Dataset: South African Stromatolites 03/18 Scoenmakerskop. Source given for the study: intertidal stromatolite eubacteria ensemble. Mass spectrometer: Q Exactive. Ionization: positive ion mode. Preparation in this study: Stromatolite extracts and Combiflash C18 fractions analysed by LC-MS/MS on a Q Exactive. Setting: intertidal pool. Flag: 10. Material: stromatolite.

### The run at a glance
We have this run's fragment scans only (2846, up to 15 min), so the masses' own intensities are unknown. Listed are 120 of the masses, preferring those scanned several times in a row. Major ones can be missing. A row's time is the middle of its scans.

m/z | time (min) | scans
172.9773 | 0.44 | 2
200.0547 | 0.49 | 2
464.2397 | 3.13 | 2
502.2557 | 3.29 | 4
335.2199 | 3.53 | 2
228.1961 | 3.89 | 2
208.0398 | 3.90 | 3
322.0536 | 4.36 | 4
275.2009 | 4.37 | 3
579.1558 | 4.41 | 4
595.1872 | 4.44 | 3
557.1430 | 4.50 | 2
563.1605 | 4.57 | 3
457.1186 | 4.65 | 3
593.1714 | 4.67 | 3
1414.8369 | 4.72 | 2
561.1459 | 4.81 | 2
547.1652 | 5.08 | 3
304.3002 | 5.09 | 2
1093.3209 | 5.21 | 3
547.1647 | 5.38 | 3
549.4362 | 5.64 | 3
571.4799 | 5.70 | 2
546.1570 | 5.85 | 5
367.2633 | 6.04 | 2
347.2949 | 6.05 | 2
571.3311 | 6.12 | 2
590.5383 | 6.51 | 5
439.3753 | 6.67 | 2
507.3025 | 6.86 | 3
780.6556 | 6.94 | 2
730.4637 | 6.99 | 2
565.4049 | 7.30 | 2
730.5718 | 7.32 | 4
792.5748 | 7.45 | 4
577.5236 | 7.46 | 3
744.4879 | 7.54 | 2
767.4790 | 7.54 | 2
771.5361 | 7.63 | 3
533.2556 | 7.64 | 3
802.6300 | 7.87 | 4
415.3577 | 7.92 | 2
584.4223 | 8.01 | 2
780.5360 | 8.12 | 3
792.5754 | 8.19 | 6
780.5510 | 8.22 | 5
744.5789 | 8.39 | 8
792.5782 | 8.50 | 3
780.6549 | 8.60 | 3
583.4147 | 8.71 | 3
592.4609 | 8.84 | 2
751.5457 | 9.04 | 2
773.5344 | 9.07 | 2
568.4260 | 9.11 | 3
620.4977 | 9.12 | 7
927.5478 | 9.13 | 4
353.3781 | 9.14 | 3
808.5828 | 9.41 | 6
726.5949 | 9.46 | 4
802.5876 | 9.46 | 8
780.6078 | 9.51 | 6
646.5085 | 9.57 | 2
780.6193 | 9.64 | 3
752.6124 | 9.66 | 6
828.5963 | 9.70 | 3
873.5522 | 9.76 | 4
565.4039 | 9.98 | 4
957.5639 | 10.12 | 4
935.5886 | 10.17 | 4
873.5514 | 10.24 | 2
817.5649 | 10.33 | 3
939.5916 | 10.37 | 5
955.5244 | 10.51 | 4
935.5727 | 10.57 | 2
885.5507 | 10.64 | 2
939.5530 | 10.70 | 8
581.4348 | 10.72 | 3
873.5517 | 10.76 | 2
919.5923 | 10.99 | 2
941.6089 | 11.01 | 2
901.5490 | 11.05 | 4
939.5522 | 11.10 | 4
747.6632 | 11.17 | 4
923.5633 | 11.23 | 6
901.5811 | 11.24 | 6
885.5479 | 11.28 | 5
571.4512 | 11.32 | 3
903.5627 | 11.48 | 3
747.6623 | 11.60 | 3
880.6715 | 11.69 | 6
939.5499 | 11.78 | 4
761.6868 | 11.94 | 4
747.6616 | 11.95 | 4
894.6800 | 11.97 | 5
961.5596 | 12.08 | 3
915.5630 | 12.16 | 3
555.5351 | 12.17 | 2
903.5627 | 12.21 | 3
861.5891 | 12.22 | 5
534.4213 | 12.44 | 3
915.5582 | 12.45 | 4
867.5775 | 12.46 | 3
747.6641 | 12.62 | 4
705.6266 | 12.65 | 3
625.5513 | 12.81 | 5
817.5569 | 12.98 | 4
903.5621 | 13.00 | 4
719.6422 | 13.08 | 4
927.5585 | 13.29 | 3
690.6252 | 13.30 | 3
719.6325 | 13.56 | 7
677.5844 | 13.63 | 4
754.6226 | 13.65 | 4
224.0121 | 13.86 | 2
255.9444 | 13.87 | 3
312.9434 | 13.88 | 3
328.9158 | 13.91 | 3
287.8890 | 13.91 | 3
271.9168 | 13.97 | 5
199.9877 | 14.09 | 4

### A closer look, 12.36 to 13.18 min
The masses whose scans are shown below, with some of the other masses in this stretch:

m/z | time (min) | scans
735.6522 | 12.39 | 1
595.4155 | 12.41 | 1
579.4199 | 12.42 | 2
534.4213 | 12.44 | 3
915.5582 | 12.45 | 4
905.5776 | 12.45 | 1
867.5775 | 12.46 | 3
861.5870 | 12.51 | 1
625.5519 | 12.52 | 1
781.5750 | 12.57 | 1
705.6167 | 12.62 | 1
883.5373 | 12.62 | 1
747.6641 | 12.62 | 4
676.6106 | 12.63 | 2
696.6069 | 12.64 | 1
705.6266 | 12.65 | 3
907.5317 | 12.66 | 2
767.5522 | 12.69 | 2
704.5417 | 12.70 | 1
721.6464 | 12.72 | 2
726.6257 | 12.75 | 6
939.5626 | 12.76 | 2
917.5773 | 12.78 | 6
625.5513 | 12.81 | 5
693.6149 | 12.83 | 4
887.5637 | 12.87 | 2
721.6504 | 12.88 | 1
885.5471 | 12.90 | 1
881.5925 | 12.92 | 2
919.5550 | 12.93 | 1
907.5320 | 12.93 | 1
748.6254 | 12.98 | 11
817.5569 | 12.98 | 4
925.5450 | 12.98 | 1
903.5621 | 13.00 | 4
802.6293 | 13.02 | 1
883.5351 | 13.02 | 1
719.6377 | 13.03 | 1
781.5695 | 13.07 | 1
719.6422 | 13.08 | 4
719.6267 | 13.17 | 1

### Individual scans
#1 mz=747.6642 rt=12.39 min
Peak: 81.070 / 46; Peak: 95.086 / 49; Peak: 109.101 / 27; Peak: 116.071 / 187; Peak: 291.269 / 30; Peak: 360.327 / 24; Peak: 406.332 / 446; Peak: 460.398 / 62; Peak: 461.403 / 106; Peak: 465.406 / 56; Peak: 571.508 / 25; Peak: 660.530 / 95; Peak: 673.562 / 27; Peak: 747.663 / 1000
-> By mass alone: 116.071 C5H10NO2+, 109.101 C8H13+, 95.086 C7H11+, 81.070 C6H9+.

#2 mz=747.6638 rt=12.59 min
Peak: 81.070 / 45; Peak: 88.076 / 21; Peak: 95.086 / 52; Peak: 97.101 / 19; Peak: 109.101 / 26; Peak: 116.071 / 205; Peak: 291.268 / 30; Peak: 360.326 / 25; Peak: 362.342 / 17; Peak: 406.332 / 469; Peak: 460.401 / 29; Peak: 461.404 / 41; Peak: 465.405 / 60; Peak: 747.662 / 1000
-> By mass alone: 116.071 C5H10NO2+, 109.101 C8H13+, 95.086 C7H11+, 81.070 C6H9+. Ranked ion formulas (unconfirmed): C46H87N2O5+ 0.15.

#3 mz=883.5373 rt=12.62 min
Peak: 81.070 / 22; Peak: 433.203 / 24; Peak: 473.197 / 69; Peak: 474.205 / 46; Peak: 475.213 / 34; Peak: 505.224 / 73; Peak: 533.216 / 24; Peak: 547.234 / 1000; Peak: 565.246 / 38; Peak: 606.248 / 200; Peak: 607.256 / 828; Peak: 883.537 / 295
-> Best ion formula, uncertain: C55H71N4O6+. Confidence 0.67.
Fragment ions: 505.224: C31H29N4O3+; 547.234: C33H31N4O4+; 606.248: C35H34N4O6+•; 607.256: C35H35N4O6+; 883.537: C55H71N4O6+ precursor
Ranked candidates for C55H70N4O6 [M+H]+: C=Cc1c(C)c2cc3nc(c4c5[nH]c(cc6nc(cc1[nH]2)C(C=O)=C6CC)c(C)c5C(=O)C4C(=O)OC)C(CCC(=O)OCC=C(C)CCCC(C)CCCC(C)CCC=C(C)C)C3C (in silico), p=0.08; C=CC1=C(C)C2=NC1=CC1=NC(=C(CC)C1=CO)C=C1N=C3C(=C1C)C(=O)C(C(=O)OC)C3=C1NC(=C2)C(C)C1CCC(=O)OCC=C(C)CCCC(C)CCCC1(C)CCC1C(C)C, p=0.06; C=CC1=C(C)C2=NC1=CC1=NC(=CC3=NC4=C(C5=NC(=C2)C(C)C5CCC(=O)OCC=C(C)CCCC(C)CCCC(C)CCC=C(C)C)C(O)(C(=O)OC)C(=O)C4=C3C)C(CC)=C1C (in silico), p=0.04; other, p=0.82

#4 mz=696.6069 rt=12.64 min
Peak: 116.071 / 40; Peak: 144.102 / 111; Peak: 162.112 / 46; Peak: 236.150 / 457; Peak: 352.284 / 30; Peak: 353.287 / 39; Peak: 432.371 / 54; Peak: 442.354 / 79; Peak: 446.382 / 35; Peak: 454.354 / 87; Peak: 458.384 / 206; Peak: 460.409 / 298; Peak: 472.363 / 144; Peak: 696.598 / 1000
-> By mass alone: 144.102 C7H14NO2+, 116.071 C5H10NO2+.

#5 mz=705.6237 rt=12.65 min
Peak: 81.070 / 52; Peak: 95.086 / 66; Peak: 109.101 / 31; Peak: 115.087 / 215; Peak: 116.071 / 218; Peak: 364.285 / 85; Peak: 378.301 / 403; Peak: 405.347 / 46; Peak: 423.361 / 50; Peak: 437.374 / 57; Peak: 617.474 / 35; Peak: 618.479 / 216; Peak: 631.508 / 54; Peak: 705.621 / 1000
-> By mass alone: 116.071 C5H10NO2+, 115.087 C5H11N2O+, 109.101 C8H13+, 95.086 C7H11+, 81.070 C6H9+.

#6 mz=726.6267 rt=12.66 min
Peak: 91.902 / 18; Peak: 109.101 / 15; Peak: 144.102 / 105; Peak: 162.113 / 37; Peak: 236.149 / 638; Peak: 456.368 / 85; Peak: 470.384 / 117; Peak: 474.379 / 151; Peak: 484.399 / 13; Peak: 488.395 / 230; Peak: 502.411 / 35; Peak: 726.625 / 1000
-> [M+H]+ of DGTS 33:0, C43H83NO7 (rule-based lipid annotation).
Fragment ions: 144.102: C7H14NO2+; 162.113: C7H16NO3+; 236.149: C10H22NO5+; 456.368: C26H50NO5+; 470.384: C27H52NO5+; 474.379: C26H52NO6+; 488.395: C27H54NO6+; 502.411: C28H56NO6+; 726.625: C43H84NO7+ precursor

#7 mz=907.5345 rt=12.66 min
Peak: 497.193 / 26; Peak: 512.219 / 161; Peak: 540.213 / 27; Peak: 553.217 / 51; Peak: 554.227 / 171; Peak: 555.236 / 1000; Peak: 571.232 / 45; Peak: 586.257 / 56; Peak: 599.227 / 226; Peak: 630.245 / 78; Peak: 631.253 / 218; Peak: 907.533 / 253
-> Tentatively Pheophytin-b, C=Cc1c(C)c2cc3nc(c4c5[nH]c(cc6nc(cc1[nH]2)C(C=O)=C6CC)c(C)c5C(=O)C4C(=O)OC)C(CCC(=O)OCC=C(C)CCCC(C)CCCC(C)CCCC(C)C)C3C or a related isomer (C55H72N4O6, [M+Na]+). Confidence 0.53. Likely class: Tetrapyrroles and derivatives. This ion alone may not settle the call.
Fragment ions: 555.236: C33H32N4NaO3+; 586.257: C36H37NNaO5+; 907.533: C55H72N4NaO6+ precursor

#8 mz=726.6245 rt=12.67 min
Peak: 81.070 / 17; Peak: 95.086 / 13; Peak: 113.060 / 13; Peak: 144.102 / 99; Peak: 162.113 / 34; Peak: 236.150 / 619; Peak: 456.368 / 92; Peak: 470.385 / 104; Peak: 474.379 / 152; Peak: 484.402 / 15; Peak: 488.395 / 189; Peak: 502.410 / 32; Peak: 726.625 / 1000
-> Lipid: DGTS 33:0 (C43H83NO7, [M+H]+).
Fragment ions: 144.102: C7H14NO2+; 162.113: C7H16NO3+; 236.150: C10H22NO5+; 456.368: C26H50NO5+; 470.385: C27H52NO5+; 474.379: C26H52NO6+; 488.395: C27H54NO6+; 502.410: C28H56NO6+; 726.625: C43H84NO7+ precursor

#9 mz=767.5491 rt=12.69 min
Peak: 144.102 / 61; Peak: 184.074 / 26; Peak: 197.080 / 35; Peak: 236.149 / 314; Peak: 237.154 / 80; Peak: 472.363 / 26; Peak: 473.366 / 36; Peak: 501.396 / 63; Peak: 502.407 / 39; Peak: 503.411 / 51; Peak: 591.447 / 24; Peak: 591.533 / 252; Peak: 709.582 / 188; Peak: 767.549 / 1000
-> By mass alone: 144.102 C7H14NO2+.

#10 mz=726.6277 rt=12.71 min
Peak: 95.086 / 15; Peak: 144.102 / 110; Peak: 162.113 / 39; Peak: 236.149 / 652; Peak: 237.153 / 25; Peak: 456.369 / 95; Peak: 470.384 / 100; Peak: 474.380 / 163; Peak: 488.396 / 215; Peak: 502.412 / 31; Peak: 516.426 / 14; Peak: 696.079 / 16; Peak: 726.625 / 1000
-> DGTS 33:0, C43H83NO7, [M+H]+; DGTS or DGTA betaine lipid by its class-specific fragments.
Fragment ions: 144.102: C7H14NO2+; 162.113: C7H16NO3+; 236.149: C10H22NO5+; 456.369: C26H50NO5+; 470.384: C27H52NO5+; 474.380: C26H52NO6+; 488.396: C27H54NO6+; 502.412: C28H56NO6+; 726.625: C43H84NO7+ precursor

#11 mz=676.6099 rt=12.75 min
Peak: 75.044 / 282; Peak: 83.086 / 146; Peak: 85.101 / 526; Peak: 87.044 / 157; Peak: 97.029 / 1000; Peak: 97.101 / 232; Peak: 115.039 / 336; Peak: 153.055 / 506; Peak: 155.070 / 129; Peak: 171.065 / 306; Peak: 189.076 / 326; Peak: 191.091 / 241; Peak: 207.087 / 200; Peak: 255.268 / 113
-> By mass alone: 153.055 C8H9O3+, 115.039 C5H7O3+, 97.101 C7H13+, 97.029 C5H5O2+, 87.044 C4H7O2+, 85.101 C6H13+, 83.086 C6H11+, 75.044 C3H7O2+.

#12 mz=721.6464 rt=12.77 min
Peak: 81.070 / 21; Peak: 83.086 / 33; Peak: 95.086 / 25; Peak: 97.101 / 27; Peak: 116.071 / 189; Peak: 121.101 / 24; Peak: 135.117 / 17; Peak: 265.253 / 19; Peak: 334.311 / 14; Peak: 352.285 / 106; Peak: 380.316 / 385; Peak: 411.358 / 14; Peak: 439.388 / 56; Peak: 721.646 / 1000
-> By mass alone: 121.101 C9H13+, 116.071 C5H10NO2+, 97.101 C7H13+, 95.086 C7H11+, 83.086 C6H11+, 81.070 C6H9+. Ranked ion formulas (unconfirmed): C44H85N2O5+ 0.41.

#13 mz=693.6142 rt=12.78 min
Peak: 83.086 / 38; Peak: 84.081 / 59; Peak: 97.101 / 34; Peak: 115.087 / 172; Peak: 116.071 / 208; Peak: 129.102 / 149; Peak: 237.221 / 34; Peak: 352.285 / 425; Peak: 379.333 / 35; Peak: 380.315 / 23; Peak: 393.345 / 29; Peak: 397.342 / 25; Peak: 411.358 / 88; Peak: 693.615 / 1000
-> Ion C42H81N2O5+, likely [M+H]+ of C42H80N2O5; structure open. Confidence 0.89. Likely class: Carboxylic acids and derivatives.
Fragment ions: 83.086: C6H11+; 84.081: C5H10N+; 97.101: C7H13+; 115.087: C5H11N2O+; 116.071: C5H10NO2+; 129.102: C6H13N2O+; 237.221: C16H29O+; 352.285: C21H38NO3+; 379.333: C23H43N2O2+; 380.315: C23H42NO3+; 397.342: C23H45N2O3+; 411.358: C24H47N2O3+; 693.615: C42H81N2O5+ precursor
Ranked candidates for C42H80N2O5 [M+H]+: CCCCCCCCC=CCCCCCCCC(=O)OC(CCCCCCCCCC)CCCCCCCC(=O)NC(CCCN)C(=O)O, p=0.14; CCCCCCCCC=CCCCCCCCC(=O)OC(CCCCCCCCCCCCCCCC)CC(=O)NC(CCCN)C(=O)O (in silico), p=0.07; CCCCCCCCCCCCCCCC(CC(=O)NC(CCCN)C(=O)O)OC(=O)CCCCCCCCCC1CC1CCCCCC, p=0.05; other, p=0.74

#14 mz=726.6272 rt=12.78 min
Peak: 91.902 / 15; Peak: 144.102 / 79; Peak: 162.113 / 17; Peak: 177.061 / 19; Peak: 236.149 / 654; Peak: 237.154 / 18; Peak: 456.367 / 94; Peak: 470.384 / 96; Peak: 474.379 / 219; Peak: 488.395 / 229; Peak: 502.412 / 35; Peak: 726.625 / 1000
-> Fragments are those of a DGTS or DGTA betaine lipid. Mass fits DGTS 33:0, C43H83NO7, as [M+H]+.
Fragment ions: 144.102: C7H14NO2+; 236.149: C10H22NO5+; 456.367: C26H50NO5+; 470.384: C27H52NO5+; 474.379: C26H52NO6+; 488.395: C27H54NO6+; 502.412: C28H56NO6+; 726.625: C43H84NO7+ precursor

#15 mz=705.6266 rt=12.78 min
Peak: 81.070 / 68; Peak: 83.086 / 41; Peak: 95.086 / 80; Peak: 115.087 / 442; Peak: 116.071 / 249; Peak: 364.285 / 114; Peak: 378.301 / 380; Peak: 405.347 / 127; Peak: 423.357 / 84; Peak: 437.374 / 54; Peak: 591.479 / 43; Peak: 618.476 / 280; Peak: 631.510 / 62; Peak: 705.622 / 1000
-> By mass alone: 116.071 C5H10NO2+, 115.087 C5H11N2O+, 95.086 C7H11+, 83.086 C6H11+, 81.070 C6H9+.

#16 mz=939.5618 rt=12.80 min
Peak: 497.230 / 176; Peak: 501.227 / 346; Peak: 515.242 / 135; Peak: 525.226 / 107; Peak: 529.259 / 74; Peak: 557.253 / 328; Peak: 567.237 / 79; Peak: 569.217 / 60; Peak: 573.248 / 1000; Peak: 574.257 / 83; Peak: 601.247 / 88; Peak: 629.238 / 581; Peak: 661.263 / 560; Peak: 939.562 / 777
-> Best ion formula, uncertain: C56H76N4NaO7+. This ion alone may not settle the call. Confidence 0.51.
Fragment ions: 569.217: C33H30N4NaO4+; 601.247: C36H33N4O5+; 629.238: C35H34N4NaO6+; 661.263: C36H38N4NaO7+; 939.562: C56H76N4NaO7+ precursor

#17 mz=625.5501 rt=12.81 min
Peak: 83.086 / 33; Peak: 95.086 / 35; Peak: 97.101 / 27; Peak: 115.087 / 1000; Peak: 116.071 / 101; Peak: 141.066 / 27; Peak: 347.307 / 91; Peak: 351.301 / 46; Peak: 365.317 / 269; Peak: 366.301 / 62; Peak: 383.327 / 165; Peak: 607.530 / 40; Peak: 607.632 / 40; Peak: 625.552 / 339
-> Ion C37H73N2O5+, likely [M+H]+ of C37H72N2O5; structure open. Confidence 0.98. Likely class: Carboxylic acids and derivatives.
Fragment ions: 115.087: C5H11N2O+; 116.071: C5H10NO2+; 351.301: C21H39N2O2+; 365.317: C22H41N2O2+; 366.301: C22H40NO3+; 383.327: C22H43N2O3+; 625.552: C37H73N2O5+ precursor
Ranked candidates for C37H72N2O5 [M+H]+: Ornithine-containing lipid, CC(C)CCCCCCCCCCCC(=O)OC(CCCCCCCCCCCC(C)C)CC(=O)NC(CCCN)C(=O)O, p=0.14; CCCCCCCCCCCCCCCC(=O)OC(CCCCCCCC)CCCCCCC(=O)NC(CCCN)C(=O)O, p=0.04; other, p=0.82

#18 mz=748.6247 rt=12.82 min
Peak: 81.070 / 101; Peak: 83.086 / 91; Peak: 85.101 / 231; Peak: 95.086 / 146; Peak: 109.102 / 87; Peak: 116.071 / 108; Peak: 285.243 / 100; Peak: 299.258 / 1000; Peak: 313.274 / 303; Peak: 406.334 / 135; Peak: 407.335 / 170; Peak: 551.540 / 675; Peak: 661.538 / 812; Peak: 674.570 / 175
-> By mass alone: 116.071 C5H10NO2+, 109.102 C8H13+, 95.086 C7H11+, 85.101 C6H13+, 83.086 C6H11+, 81.070 C6H9+.

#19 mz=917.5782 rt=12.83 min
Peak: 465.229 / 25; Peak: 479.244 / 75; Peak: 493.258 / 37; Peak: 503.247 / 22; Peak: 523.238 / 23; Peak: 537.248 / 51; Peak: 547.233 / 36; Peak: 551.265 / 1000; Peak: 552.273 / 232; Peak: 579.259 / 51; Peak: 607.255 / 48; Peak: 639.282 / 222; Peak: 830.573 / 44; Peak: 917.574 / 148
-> Best ion formula, uncertain: C56H77N4O7+. Confidence 0.68.
Fragment ions: 537.248: C32H33N4O4+; 551.265: C33H35N4O4+; 579.259: C34H35N4O5+; 607.255: C35H35N4O6+; 639.282: C36H39N4O7+; 830.573: C55H76NO5+ loss of CHN3O2; 917.574: C56H77N4O7+ precursor
Ranked candidates for C56H76N4O7 [M+H]+: C=Cc1c(C)c2cc3nc(c4c5nc(cc6[nH]c(cc1[nH]2)c(C)c6CC)C(C)=C5C(=O)OC4(OC)C(=O)OC)C(CCC(=O)OCC=C(C)CCCC(C)CCCC(C)CCCC(C)C)C3C, p=0.12; C=Cc1c2[nH]c(c1C)C=C1N=C(C(=C(O)C(=O)OC)C3=NC(=CC4=NC(=C2)C(C)=C4CC)C(C)=C3C(=O)OC)C(CCC(=O)OCC=C(C)CCCC(C)CCCC(C)CCCC(C)C)C1C, p=0.06; other, p=0.82

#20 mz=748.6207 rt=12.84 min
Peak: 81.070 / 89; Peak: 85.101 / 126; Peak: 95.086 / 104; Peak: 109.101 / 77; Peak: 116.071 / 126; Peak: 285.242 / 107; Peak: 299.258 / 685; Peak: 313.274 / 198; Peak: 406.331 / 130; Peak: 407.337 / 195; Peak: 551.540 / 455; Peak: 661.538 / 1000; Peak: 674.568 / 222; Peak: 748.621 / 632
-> By mass alone: 116.071 C5H10NO2+, 109.101 C8H13+, 95.086 C7H11+, 85.101 C6H13+, 81.070 C6H9+. Ranked ion formulas (unconfirmed): C44H82N3O6+ 0.09.

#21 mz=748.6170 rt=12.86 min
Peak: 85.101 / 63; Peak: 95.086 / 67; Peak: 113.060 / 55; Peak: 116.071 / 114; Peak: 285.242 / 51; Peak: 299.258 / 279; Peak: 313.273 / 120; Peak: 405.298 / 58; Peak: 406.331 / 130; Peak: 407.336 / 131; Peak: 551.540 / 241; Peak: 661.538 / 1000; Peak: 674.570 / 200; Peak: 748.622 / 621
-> By mass alone: 116.071 C5H10NO2+, 113.060 C6H9O2+, 95.086 C7H11+, 85.101 C6H13+.

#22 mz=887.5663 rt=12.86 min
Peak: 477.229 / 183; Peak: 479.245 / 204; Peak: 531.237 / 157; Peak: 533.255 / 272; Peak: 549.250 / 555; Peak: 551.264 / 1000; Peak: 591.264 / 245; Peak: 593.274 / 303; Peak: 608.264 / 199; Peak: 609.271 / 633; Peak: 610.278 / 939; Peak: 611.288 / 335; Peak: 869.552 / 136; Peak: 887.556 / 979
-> Ion C55H75N4O6+, likely [M+H]+ of C55H74N4O6; structure open. Confidence 0.70.
Fragment ions: 531.237: C30H33N3O6+•; 533.255: C33H33N4O3+; 549.250: C33H33N4O4+; 551.264: C33H35N4O4+; 591.264: C37H37NO6+•; 593.274: C35H37N4O5+; 608.264: C35H36N4O6+•; 609.271: C35H37N4O6+; 610.278: C35H38N4O6+•; 611.288: C35H39N4O6+

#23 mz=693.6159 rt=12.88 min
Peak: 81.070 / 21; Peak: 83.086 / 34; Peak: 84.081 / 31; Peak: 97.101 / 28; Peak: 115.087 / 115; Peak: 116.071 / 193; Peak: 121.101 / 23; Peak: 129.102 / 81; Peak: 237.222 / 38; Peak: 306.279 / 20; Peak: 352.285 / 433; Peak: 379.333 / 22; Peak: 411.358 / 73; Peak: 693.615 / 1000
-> Ion C42H81N2O5+, likely [M+H]+ of C42H80N2O5; structure open. Confidence 0.82. Likely class: Carboxylic acids and derivatives. A better scan would help confirm this.
Fragment ions: 81.070: C6H9+; 83.086: C6H11+; 84.081: C5H10N+; 97.101: C7H13+; 115.087: C5H11N2O+; 116.071: C5H10NO2+; 121.101: C9H13+; 129.102: C6H13N2O+; 237.222: C16H29O+; 306.279: C20H36NO+; 352.285: C21H38NO3+; 379.333: C23H43N2O2+; 411.358: C24H47N2O3+; 693.615: C42H81N2O5+ precursor
Ranked candidates for C42H80N2O5 [M+H]+: CCCCCCCCC=CCCCCCCCC(=O)OC(CCCCCCCCCC)CCCCCCCC(=O)NC(CCCN)C(=O)O, p=0.12; CCCCCCCCC=CCCCCCCCC(=O)OC(CCCCCCCCCCCCCCCC)CC(=O)NC(CCCN)C(=O)O (in silico), p=0.05; CCCCCCCCCCCCCCCC(CC(=O)NC(CCCN)C(=O)O)OC(=O)CCCCCCCCCC1CC1CCCCCC, p=0.04; other, p=0.79

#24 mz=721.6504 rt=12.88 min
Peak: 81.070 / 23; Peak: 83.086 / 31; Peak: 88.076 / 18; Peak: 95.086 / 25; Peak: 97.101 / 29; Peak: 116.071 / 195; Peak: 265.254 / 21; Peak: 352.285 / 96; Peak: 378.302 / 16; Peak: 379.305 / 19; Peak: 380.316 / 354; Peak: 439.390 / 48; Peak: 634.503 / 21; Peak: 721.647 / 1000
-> By mass alone: 116.071 C5H10NO2+, 97.101 C7H13+, 95.086 C7H11+, 88.076 C4H10NO+, 83.086 C6H11+, 81.070 C6H9+.

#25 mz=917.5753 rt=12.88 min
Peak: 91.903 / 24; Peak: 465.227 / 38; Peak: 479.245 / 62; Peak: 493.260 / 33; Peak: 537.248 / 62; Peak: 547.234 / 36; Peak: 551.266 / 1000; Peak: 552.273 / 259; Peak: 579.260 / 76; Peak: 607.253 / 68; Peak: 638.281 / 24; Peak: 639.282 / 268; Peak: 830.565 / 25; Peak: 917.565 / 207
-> Best ion formula, uncertain: C56H77N4O7+. Confidence 0.68.
Fragment ions: 537.248: C32H33N4O4+; 551.266: C33H35N4O4+; 579.260: C34H35N4O5+; 639.282: C36H39N4O7+
Ranked candidates for C56H76N4O7 [M+H]+: C=Cc1c(C)c2cc3nc(c4c5nc(cc6[nH]c(cc1[nH]2)c(C)c6CC)C(C)=C5C(=O)OC4(OC)C(=O)OC)C(CCC(=O)OCC=C(C)CCCC(C)CCCC(C)CCCC(C)C)C3C, p=0.11; C=Cc1c2[nH]c(c1C)C=C1N=C(C(=C(O)C(=O)OC)C3=NC(=CC4=NC(=C2)C(C)=C4CC)C(C)=C3C(=O)OC)C(CCC(=O)OCC=C(C)CCCC(C)CCCC(C)CCCC(C)C)C1C, p=0.06; other, p=0.83

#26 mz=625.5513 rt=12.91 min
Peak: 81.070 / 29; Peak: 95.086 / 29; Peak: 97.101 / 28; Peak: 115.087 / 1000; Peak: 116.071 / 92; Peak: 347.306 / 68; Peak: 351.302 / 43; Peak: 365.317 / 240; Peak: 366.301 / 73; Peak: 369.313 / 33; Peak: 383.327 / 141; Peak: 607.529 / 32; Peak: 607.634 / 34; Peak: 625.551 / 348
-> Ion C37H73N2O5+, likely [M+H]+ of C37H72N2O5; structure open. Confidence 0.98. Likely class: Carboxylic acids and derivatives.
Fragment ions: 115.087: C5H11N2O+; 116.071: C5H10NO2+; 351.302: C21H39N2O2+; 365.317: C22H41N2O2+; 366.301: C22H40NO3+; 383.327: C22H43N2O3+; 625.551: C37H73N2O5+ precursor
Ranked candidates for C37H72N2O5 [M+H]+: Ornithine-containing lipid, CC(C)CCCCCCCCCCCC(=O)OC(CCCCCCCCCCCC(C)C)CC(=O)NC(CCCN)C(=O)O, p=0.14; CCCCCCCCCCCCCCCC(=O)OC(CCCCCCCC)CCCCCCC(=O)NC(CCCN)C(=O)O, p=0.04; other, p=0.82

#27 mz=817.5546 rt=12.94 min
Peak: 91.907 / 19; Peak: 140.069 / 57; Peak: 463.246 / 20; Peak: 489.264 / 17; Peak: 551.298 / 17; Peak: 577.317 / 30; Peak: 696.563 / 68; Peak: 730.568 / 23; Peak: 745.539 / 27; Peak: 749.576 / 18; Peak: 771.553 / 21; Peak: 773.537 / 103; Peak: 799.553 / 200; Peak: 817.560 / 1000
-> Not annotated.

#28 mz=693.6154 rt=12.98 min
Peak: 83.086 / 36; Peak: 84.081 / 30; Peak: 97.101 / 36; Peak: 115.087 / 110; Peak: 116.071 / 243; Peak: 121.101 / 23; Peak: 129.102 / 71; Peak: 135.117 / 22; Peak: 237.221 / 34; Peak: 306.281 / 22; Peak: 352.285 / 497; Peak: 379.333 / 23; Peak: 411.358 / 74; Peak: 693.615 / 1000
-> Ion C42H81N2O5+, likely [M+H]+ of C42H80N2O5; structure open. Confidence 0.79. Likely class: Carboxylic acids and derivatives. A better scan would help confirm this.
Fragment ions: 83.086: C6H11+; 84.081: C5H10N+; 97.101: C7H13+; 115.087: C5H11N2O+; 116.071: C5H10NO2+; 121.101: C9H13+; 129.102: C6H13N2O+; 135.117: C10H15+; 237.221: C16H29O+; 306.281: C20H36NO+; 352.285: C21H38NO3+; 379.333: C23H43N2O2+; 411.358: C24H47N2O3+; 693.615: C42H81N2O5+ precursor
Ranked candidates for C42H80N2O5 [M+H]+: CCCCCCCCC=CCCCCCCCC(=O)OC(CCCCCCCCCC)CCCCCCCC(=O)NC(CCCN)C(=O)O, p=0.10; CCCCCCCCC=CCCCCCCCC(=O)OC(CCCCCCCCCCCCCCCC)CC(=O)NC(CCCN)C(=O)O (in silico), p=0.05; CCCCCCCCCCCCCCCC(CC(=O)NC(CCCN)C(=O)O)OC(=O)CCCCCCCCCC1CC1CCCCCC, p=0.03; other, p=0.82

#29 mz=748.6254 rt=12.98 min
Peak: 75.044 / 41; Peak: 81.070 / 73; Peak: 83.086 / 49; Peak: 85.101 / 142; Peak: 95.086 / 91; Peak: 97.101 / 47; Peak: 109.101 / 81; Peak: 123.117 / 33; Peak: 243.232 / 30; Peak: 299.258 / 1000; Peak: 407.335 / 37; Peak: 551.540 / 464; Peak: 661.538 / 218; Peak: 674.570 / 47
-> Ranked ion formulas (unconfirmed): C49H82NO4+ 0.67. Under C49H82NO4+: assigned ions: 551.540 C36H71O3+, 299.258 C18H35O3+, 109.101 C8H13+, 97.101 C7H13+, 95.086 C7H11+, 85.101 C6H13+, 83.086 C6H11+, 81.070 C6H9+, 75.044 C3H7O2+.

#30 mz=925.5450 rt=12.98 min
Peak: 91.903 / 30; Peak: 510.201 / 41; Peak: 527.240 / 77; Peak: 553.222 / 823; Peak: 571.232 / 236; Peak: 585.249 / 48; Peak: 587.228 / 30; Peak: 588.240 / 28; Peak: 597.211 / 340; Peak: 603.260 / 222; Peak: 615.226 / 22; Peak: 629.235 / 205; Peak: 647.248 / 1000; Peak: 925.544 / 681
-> Ion C55H74N4NaO7+, likely [M+Na]+ of C55H74N4O7; structure open. Confidence 0.72. Likely class: Tetrapyrroles and derivatives. This ion alone may not settle the call.
Fragment ions: 571.232: C33H32N4NaO4+; 597.211: C34H30N4NaO5+; 629.235: C35H34N4NaO6+; 925.544: C55H74N4NaO7+ precursor

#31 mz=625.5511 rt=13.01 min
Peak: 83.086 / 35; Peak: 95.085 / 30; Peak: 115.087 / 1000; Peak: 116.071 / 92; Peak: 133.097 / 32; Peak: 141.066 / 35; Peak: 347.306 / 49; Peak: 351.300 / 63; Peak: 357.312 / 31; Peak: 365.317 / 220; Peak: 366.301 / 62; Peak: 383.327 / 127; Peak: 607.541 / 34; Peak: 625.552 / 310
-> Ion C37H73N2O5+, likely [M+H]+ of C37H72N2O5; structure open. Confidence 0.99. Likely class: Carboxylic acids and derivatives.
Fragment ions: 115.087: C5H11N2O+; 116.071: C5H10NO2+; 351.300: C21H39N2O2+; 365.317: C22H41N2O2+; 366.301: C22H40NO3+; 383.327: C22H43N2O3+; 625.552: C37H73N2O5+ precursor
Ranked candidates for C37H72N2O5 [M+H]+: Ornithine-containing lipid, CC(C)CCCCCCCCCCCC(=O)OC(CCCCCCCCCCCC(C)C)CC(=O)NC(CCCN)C(=O)O, p=0.14; CCCCCCCCCCCCCCCC(=O)OC(CCCCCCCC)CCCCCCC(=O)NC(CCCN)C(=O)O, p=0.04; other, p=0.82

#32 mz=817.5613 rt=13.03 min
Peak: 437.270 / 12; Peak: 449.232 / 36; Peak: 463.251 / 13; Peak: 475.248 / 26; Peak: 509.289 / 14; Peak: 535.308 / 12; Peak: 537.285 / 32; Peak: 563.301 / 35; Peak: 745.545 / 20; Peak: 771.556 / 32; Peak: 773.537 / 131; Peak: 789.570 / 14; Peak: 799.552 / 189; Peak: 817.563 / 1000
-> Precursor loses H2O to 799.552, CH2O2 to 771.556.

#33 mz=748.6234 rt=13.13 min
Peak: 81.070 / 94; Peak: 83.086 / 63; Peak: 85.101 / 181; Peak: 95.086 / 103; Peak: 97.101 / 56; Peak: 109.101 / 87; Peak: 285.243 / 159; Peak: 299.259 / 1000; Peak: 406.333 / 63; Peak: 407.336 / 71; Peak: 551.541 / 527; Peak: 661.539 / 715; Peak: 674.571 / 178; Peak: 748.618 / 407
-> Ranked ion formulas (unconfirmed): C42H87NO7P+ 0.75. Top candidate: [M+H]+ of C42H86NO7P. Under C42H87NO7P+: fragment formulas: 551.541 C36H71O3+, 406.333 C25H44NO3+, 299.259 C18H35O3+, 285.243 C17H33O3+, 109.101 C8H13+, 97.101 C7H13+, 95.086 C7H11+, 85.101 C6H13+, 83.086 C6H11+, 81.070 C6H9+.

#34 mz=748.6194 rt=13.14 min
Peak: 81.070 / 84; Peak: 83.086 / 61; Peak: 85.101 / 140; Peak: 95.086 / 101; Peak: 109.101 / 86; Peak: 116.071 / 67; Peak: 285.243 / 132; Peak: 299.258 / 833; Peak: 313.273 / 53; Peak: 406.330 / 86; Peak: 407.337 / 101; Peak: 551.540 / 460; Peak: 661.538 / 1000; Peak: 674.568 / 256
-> By mass alone: 116.071 C5H10NO2+, 109.101 C8H13+, 95.086 C7H11+, 85.101 C6H13+, 83.086 C6H11+, 81.070 C6H9+.

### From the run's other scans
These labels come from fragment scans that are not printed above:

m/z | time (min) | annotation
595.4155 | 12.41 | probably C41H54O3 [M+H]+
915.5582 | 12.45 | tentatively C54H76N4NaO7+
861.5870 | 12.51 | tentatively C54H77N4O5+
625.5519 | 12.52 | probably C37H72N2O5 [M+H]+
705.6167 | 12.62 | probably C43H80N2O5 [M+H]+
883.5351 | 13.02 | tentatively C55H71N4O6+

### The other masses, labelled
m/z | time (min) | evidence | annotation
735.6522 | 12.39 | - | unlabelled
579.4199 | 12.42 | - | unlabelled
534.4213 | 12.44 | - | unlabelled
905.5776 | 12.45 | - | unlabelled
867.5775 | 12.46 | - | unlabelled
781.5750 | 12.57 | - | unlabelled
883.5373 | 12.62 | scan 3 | tentatively C55H71N4O6+
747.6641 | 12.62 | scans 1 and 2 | unlabelled
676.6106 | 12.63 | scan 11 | unlabelled
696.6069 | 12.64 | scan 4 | unlabelled
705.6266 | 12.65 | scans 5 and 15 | unlabelled
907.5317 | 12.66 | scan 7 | tentatively Pheophytin-b or an isomer, C55H72N4O6 [M+Na]+
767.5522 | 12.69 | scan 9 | unlabelled
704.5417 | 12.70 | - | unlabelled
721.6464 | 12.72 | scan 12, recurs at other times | unlabelled (perhaps background, or a peak's tail)
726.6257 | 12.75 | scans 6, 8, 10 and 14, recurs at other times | DGTS 33:0, C43H83NO7 [M+H]+ (perhaps background, or a peak's tail)
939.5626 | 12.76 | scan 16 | tentatively C56H76N4NaO7+
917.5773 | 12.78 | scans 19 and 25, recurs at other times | tentatively C56H77N4O7+ (perhaps background, or a peak's tail)
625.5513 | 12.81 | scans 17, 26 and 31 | probably C37H72N2O5 [M+H]+
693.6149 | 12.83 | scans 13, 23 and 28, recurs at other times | probably C42H80N2O5 [M+H]+ (perhaps background, or a peak's tail)
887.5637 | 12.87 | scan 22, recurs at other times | probably C55H74N4O6 [M+H]+ (perhaps background, or a peak's tail)
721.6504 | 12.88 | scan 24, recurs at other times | unlabelled (perhaps background, or a peak's tail)
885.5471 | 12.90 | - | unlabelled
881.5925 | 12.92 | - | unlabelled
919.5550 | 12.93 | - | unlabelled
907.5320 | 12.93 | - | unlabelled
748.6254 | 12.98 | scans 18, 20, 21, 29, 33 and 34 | unlabelled
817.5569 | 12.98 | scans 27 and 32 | unlabelled
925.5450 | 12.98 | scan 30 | probably C55H74N4O7 [M+Na]+
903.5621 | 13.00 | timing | probably [M+H]+ of the molecule that gives 925.5450 (C55H74N4O7)
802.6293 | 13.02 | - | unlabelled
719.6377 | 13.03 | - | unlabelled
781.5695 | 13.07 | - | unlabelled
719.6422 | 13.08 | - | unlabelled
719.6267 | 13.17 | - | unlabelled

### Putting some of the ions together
- At 12.98 min, 2 masses probably come from one molecule, C55H74N4O7: 925.5450 [M+Na]+ and 903.5621 [M+H]+.